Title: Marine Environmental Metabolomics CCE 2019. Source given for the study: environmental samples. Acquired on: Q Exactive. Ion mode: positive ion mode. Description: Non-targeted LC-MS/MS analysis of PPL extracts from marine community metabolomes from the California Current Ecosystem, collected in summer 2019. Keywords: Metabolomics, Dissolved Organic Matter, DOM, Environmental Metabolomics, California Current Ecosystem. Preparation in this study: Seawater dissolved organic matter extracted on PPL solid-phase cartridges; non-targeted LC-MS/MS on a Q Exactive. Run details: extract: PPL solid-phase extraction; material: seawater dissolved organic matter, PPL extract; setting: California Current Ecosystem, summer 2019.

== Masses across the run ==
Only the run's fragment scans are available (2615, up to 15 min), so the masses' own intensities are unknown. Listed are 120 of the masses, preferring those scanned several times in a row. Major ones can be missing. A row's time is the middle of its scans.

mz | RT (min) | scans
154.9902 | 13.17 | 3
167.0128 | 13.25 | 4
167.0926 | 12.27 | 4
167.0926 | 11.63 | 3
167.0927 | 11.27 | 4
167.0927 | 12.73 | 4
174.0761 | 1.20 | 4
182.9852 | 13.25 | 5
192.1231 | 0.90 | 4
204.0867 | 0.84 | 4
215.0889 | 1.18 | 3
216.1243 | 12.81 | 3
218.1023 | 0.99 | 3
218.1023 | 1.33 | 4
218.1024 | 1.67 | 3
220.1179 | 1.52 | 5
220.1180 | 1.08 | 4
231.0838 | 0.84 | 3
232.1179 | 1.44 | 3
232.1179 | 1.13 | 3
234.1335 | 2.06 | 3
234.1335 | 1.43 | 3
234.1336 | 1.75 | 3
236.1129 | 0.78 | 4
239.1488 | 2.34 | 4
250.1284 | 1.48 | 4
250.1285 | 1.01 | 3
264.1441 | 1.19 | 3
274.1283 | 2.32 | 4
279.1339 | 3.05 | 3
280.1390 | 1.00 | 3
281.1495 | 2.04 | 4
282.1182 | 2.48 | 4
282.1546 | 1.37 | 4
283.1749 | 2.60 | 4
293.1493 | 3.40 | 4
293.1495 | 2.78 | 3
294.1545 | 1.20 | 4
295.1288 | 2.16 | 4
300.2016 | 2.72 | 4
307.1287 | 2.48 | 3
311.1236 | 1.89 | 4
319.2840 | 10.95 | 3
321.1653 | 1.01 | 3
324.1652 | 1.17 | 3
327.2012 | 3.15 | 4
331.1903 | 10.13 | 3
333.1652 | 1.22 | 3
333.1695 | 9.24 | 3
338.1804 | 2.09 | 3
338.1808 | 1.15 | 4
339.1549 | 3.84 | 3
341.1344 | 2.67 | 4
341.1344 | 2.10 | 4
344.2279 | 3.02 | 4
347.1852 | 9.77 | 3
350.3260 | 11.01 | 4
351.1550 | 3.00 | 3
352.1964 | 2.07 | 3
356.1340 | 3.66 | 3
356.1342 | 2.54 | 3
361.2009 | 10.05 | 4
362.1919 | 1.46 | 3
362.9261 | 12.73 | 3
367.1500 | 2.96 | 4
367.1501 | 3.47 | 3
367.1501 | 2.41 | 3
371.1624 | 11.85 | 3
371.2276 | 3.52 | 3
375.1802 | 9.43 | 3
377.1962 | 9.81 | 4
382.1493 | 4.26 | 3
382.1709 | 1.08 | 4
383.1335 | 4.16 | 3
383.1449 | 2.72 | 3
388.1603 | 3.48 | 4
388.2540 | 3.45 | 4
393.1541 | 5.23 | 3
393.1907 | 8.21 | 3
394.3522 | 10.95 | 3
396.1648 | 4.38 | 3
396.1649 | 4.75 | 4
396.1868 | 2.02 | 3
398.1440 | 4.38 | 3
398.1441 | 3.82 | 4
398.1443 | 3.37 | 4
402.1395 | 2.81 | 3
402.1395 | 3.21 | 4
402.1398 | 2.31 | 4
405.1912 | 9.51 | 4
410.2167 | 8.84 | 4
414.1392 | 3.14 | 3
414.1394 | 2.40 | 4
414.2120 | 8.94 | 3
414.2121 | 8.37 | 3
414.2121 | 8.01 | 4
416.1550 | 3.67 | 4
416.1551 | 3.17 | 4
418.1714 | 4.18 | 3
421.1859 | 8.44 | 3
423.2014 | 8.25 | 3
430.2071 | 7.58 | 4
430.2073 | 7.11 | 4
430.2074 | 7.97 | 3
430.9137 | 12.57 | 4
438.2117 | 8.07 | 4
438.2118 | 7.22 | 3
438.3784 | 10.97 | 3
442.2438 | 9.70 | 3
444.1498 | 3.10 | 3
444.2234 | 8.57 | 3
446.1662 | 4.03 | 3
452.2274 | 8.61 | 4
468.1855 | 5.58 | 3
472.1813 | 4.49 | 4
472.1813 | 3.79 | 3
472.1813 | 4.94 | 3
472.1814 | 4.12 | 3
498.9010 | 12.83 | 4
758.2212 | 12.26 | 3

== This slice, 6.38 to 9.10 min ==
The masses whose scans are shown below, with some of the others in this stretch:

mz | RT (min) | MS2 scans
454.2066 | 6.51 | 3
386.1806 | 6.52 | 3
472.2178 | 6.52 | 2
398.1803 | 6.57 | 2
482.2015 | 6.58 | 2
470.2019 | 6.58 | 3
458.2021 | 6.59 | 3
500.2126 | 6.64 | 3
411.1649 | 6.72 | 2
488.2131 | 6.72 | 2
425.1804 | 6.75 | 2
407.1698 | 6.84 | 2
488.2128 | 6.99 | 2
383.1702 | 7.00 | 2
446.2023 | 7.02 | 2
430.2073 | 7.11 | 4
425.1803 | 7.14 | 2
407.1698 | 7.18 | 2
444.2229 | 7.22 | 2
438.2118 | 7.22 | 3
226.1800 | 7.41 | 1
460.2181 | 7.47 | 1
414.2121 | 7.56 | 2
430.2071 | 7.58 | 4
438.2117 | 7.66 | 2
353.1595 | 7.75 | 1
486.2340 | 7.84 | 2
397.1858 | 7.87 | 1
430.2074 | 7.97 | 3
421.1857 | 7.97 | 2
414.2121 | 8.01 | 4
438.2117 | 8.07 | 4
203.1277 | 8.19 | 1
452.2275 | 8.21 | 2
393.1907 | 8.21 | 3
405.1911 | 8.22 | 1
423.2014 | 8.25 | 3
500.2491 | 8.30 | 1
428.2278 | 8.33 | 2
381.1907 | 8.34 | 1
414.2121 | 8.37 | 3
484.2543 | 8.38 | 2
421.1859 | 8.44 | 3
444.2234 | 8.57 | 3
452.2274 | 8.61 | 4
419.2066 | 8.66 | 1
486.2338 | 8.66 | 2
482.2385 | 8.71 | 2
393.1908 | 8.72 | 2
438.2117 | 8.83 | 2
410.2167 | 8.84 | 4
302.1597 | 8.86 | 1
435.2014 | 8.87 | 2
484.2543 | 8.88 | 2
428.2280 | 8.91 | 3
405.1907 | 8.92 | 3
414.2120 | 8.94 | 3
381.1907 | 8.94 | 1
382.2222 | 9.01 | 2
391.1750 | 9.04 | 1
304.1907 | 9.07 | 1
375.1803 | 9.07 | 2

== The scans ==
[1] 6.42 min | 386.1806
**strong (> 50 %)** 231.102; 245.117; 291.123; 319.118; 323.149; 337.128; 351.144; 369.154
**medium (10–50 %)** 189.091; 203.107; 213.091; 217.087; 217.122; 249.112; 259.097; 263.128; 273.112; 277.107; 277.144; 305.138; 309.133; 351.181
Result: Mass differences fit NH3 to 369.154, H2O + NH3 to 351.144. Ion C18H28NO8+, likely [M+NH4]+ of C18H24O8; structure open.

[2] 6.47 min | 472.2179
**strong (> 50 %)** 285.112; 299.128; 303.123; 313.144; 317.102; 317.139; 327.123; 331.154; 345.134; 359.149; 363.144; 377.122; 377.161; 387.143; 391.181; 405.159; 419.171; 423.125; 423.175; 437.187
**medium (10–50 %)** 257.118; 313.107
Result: Ion C22H34NO10+, likely [M+NH4]+ of C22H30O10; structure open.

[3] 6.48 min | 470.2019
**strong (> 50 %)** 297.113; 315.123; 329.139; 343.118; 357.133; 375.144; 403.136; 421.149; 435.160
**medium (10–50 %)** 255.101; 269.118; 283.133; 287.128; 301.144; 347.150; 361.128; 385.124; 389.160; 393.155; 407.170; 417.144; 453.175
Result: Composition C22H32NO10+; not identified further.

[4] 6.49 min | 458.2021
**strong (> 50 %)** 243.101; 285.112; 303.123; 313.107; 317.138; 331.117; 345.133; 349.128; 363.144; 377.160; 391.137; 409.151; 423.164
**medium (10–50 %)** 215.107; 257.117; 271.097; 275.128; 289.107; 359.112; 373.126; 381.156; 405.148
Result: Ion C21H32NO10+, likely [M+NH4]+ of C21H28O10; structure open.

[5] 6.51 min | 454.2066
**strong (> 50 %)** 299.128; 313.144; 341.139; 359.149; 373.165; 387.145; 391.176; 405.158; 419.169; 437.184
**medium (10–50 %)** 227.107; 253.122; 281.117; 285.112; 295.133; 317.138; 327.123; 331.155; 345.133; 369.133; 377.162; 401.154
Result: Ion C22H32NO9+, likely [M+NH4]+ of C22H28O9; structure open.

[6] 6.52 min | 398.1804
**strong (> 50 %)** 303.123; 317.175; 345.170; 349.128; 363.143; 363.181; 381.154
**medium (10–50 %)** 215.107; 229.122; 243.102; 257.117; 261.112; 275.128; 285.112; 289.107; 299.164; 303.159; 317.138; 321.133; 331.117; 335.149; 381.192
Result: Ion C19H28NO8+, likely [M+NH4]+ of C19H24O8; structure open.

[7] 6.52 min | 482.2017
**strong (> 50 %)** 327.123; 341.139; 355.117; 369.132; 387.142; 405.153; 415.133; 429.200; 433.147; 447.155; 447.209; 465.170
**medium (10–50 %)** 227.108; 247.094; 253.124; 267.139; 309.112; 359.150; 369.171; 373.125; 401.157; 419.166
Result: Composition C23H32NO10+; not identified further.

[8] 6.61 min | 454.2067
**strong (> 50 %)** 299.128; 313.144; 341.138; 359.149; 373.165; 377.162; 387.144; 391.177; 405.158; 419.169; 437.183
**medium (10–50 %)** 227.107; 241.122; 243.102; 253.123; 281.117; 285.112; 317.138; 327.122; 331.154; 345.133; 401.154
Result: Ion C22H32NO9+, likely [M+NH4]+ of C22H28O9; structure open.

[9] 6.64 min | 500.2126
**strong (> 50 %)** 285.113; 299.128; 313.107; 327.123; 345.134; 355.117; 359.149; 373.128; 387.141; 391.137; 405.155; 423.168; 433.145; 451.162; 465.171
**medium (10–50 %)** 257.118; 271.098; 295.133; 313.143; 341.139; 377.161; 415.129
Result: Composition C23H34NO11+; not identified further.

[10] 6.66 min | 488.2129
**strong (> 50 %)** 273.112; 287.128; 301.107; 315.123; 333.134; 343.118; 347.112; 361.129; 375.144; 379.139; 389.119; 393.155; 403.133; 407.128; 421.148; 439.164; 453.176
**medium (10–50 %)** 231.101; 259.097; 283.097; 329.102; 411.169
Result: Ion C22H34NO11+, likely [M+NH4]+ of C22H30O11; structure open.

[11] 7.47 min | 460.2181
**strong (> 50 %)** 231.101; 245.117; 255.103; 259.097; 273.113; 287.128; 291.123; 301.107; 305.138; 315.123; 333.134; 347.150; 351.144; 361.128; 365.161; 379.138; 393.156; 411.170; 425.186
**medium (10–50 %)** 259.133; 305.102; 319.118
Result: Ion C21H34NO10+, likely [M+NH4]+ of C21H30O10; structure open.

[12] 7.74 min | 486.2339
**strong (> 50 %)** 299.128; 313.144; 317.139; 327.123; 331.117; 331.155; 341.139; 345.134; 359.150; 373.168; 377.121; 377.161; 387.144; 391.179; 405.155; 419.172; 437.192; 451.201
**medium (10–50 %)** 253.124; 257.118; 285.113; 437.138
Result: Ion C23H36NO10+, likely [M+NH4]+ of C23H32O10; structure open. Some main peaks are unassigned, so the spectrum may be mixed.

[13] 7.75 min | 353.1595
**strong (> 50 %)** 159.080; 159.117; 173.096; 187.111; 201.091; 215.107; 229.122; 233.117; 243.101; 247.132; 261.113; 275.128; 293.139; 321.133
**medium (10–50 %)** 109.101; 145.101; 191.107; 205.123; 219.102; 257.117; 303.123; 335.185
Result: Mass differences fit CH4O to 321.133, C2H4O2 to 293.139, C6H10O5 to 191.107, C6H12O6 to 173.096. Ion C18H25O7+, likely [M+H]+ of C18H24O7; structure open.

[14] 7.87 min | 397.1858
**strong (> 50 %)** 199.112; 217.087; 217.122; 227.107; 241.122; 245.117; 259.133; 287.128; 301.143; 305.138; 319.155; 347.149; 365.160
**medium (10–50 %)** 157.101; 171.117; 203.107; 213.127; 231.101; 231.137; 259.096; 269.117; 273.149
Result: Ion C20H29O8+, likely [M+H]+ of C20H28O8; structure open.

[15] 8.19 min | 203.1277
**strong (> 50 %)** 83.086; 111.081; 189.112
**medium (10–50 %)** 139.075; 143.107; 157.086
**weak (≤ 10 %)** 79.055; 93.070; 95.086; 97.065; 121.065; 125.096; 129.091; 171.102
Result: Ion C10H19O4+, likely [M+H]+ of C10H18O4; structure open. Likely class: Fatty Acyls.
Structure candidates for C10H18O4 [M+H]+, most likely first:
  0.18 8-ethoxy-8-oxooctanoic acid, CCOC(=O)CCCCCCC(=O)O
  0.13 Dimethyl suberate, COC(=O)CCCCCCC(=O)OC
  0.09 Sebacic acid, O=C(O)CCCCCCCCC(=O)O
  0.08 COC(=O)CCCCCCCC(=O)O
  0.52 other

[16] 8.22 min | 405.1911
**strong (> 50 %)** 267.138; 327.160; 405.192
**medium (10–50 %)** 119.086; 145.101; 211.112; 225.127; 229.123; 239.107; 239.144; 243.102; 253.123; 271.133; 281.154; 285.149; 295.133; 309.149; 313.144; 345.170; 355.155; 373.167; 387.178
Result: Composition C22H29O7+; not identified further.

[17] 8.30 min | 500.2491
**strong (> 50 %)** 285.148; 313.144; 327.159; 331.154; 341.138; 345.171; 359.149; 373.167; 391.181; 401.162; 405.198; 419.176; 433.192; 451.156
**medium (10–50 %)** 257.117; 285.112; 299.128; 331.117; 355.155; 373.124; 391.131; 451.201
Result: Composition C24H38NO10+; not identified further. This ion alone may not settle the call. Some main peaks are unassigned, so the spectrum may be mixed.

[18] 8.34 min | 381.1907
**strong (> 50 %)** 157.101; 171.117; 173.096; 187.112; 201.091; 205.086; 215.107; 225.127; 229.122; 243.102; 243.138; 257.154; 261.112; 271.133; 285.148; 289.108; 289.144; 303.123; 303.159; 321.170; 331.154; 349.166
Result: Ion C20H29O7+, likely [M+H]+ of C20H28O7; structure open.

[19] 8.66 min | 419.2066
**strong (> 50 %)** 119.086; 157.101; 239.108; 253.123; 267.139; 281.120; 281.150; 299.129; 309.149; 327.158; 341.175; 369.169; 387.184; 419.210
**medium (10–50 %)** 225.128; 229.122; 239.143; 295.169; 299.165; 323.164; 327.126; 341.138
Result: Composition C23H31O7+; not identified further.

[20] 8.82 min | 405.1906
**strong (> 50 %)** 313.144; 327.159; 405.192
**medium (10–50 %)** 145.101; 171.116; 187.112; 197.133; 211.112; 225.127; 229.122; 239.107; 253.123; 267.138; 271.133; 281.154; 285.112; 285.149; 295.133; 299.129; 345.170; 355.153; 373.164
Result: Composition C22H29O7+; not identified further.

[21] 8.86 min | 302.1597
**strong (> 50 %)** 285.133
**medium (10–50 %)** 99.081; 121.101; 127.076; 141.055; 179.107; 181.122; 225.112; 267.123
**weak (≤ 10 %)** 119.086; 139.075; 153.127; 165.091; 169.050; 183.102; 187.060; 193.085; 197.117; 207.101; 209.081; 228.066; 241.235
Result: Ion C14H24NO6+, likely [M+NH4]+ of C14H20O6; structure open.

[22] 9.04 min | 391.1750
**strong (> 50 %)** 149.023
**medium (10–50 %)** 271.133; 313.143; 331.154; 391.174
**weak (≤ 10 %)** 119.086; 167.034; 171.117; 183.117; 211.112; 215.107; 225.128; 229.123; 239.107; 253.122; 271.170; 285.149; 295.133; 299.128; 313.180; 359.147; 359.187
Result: Ion C21H27O7+, likely [M+H]+ of C21H26O7; structure open.

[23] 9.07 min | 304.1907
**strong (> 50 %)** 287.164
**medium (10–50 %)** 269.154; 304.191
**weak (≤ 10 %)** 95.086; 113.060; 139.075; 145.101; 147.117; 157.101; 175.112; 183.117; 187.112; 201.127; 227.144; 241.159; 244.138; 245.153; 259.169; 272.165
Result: Ion C18H26NO3+, likely [M+NH4]+ of C18H22O3; structure open.

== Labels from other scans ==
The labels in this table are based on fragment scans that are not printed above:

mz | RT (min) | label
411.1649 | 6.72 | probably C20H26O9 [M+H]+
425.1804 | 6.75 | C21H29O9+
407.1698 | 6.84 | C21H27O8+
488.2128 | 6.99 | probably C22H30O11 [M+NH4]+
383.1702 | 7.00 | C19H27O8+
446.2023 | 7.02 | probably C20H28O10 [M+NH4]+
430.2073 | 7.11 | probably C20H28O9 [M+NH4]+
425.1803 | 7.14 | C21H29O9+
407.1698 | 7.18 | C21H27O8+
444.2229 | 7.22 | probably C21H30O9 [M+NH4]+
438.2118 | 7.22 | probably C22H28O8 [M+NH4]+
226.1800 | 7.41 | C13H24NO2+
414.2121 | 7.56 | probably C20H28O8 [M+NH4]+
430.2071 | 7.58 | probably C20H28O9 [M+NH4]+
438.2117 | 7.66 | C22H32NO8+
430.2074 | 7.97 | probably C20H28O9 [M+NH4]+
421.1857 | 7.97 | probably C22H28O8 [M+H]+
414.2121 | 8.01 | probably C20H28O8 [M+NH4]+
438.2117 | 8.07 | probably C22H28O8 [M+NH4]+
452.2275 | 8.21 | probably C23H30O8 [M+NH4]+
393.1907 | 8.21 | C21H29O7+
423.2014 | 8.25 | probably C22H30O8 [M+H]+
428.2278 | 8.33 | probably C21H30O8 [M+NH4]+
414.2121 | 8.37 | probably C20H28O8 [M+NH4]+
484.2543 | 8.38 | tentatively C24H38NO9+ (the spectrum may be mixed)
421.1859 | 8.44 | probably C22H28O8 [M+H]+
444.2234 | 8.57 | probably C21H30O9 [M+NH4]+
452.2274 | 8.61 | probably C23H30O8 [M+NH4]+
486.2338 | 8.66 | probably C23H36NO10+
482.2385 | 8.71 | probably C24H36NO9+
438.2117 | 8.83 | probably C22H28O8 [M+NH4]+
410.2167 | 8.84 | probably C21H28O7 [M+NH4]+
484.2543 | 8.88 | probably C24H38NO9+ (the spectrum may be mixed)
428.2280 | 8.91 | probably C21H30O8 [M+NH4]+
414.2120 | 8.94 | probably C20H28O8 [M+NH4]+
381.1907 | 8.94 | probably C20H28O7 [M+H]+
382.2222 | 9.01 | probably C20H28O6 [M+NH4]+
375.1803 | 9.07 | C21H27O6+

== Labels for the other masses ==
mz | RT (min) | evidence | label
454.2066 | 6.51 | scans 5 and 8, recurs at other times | probably C22H28O9 [M+NH4]+ (perhaps background, or a peak's tail)
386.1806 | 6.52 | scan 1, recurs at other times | probably C18H24O8 [M+NH4]+ (perhaps background, or a peak's tail)
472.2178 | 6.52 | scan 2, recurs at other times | probably C22H30O10 [M+NH4]+ (perhaps background, or a peak's tail)
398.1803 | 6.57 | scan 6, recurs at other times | probably C19H24O8 [M+NH4]+ (perhaps background, or a peak's tail)
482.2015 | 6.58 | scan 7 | probably C23H32NO10+
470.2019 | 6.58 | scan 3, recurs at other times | C22H32NO10+ (perhaps background, or a peak's tail)
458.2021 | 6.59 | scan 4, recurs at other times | probably C21H28O10 [M+NH4]+ (perhaps background, or a peak's tail)
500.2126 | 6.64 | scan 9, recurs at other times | probably C23H34NO11+ (perhaps background, or a peak's tail)
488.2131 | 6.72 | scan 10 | probably C22H30O11 [M+NH4]+
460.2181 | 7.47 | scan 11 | probably C21H30O10 [M+NH4]+
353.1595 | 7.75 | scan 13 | probably C18H24O7 [M+H]+
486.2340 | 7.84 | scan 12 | probably C23H32O10 [M+NH4]+ (the spectrum may be mixed)
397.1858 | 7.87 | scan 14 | probably C20H28O8 [M+H]+
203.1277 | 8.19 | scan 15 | probably C10H18O4 [M+H]+
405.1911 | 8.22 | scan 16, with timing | probably [M+H-H2O]+ of the molecule that gives 423.2014 (C22H30O8)
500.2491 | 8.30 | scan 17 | probably C24H38NO10+ (the spectrum may be mixed)
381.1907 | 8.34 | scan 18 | probably C20H28O7 [M+H]+
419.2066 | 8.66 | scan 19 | C23H31O7+
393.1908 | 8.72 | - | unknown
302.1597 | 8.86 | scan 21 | probably C14H20O6 [M+NH4]+
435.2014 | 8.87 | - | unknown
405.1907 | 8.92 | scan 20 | C22H29O7+
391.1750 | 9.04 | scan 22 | probably C21H26O7 [M+H]+
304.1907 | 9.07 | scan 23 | probably C18H22O3 [M+NH4]+

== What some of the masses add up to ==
- At 8.25 min, 2 masses probably come from one molecule, C22H30O8: 423.2014 [M+H]+ and 405.1911 [M+H-H2O]+.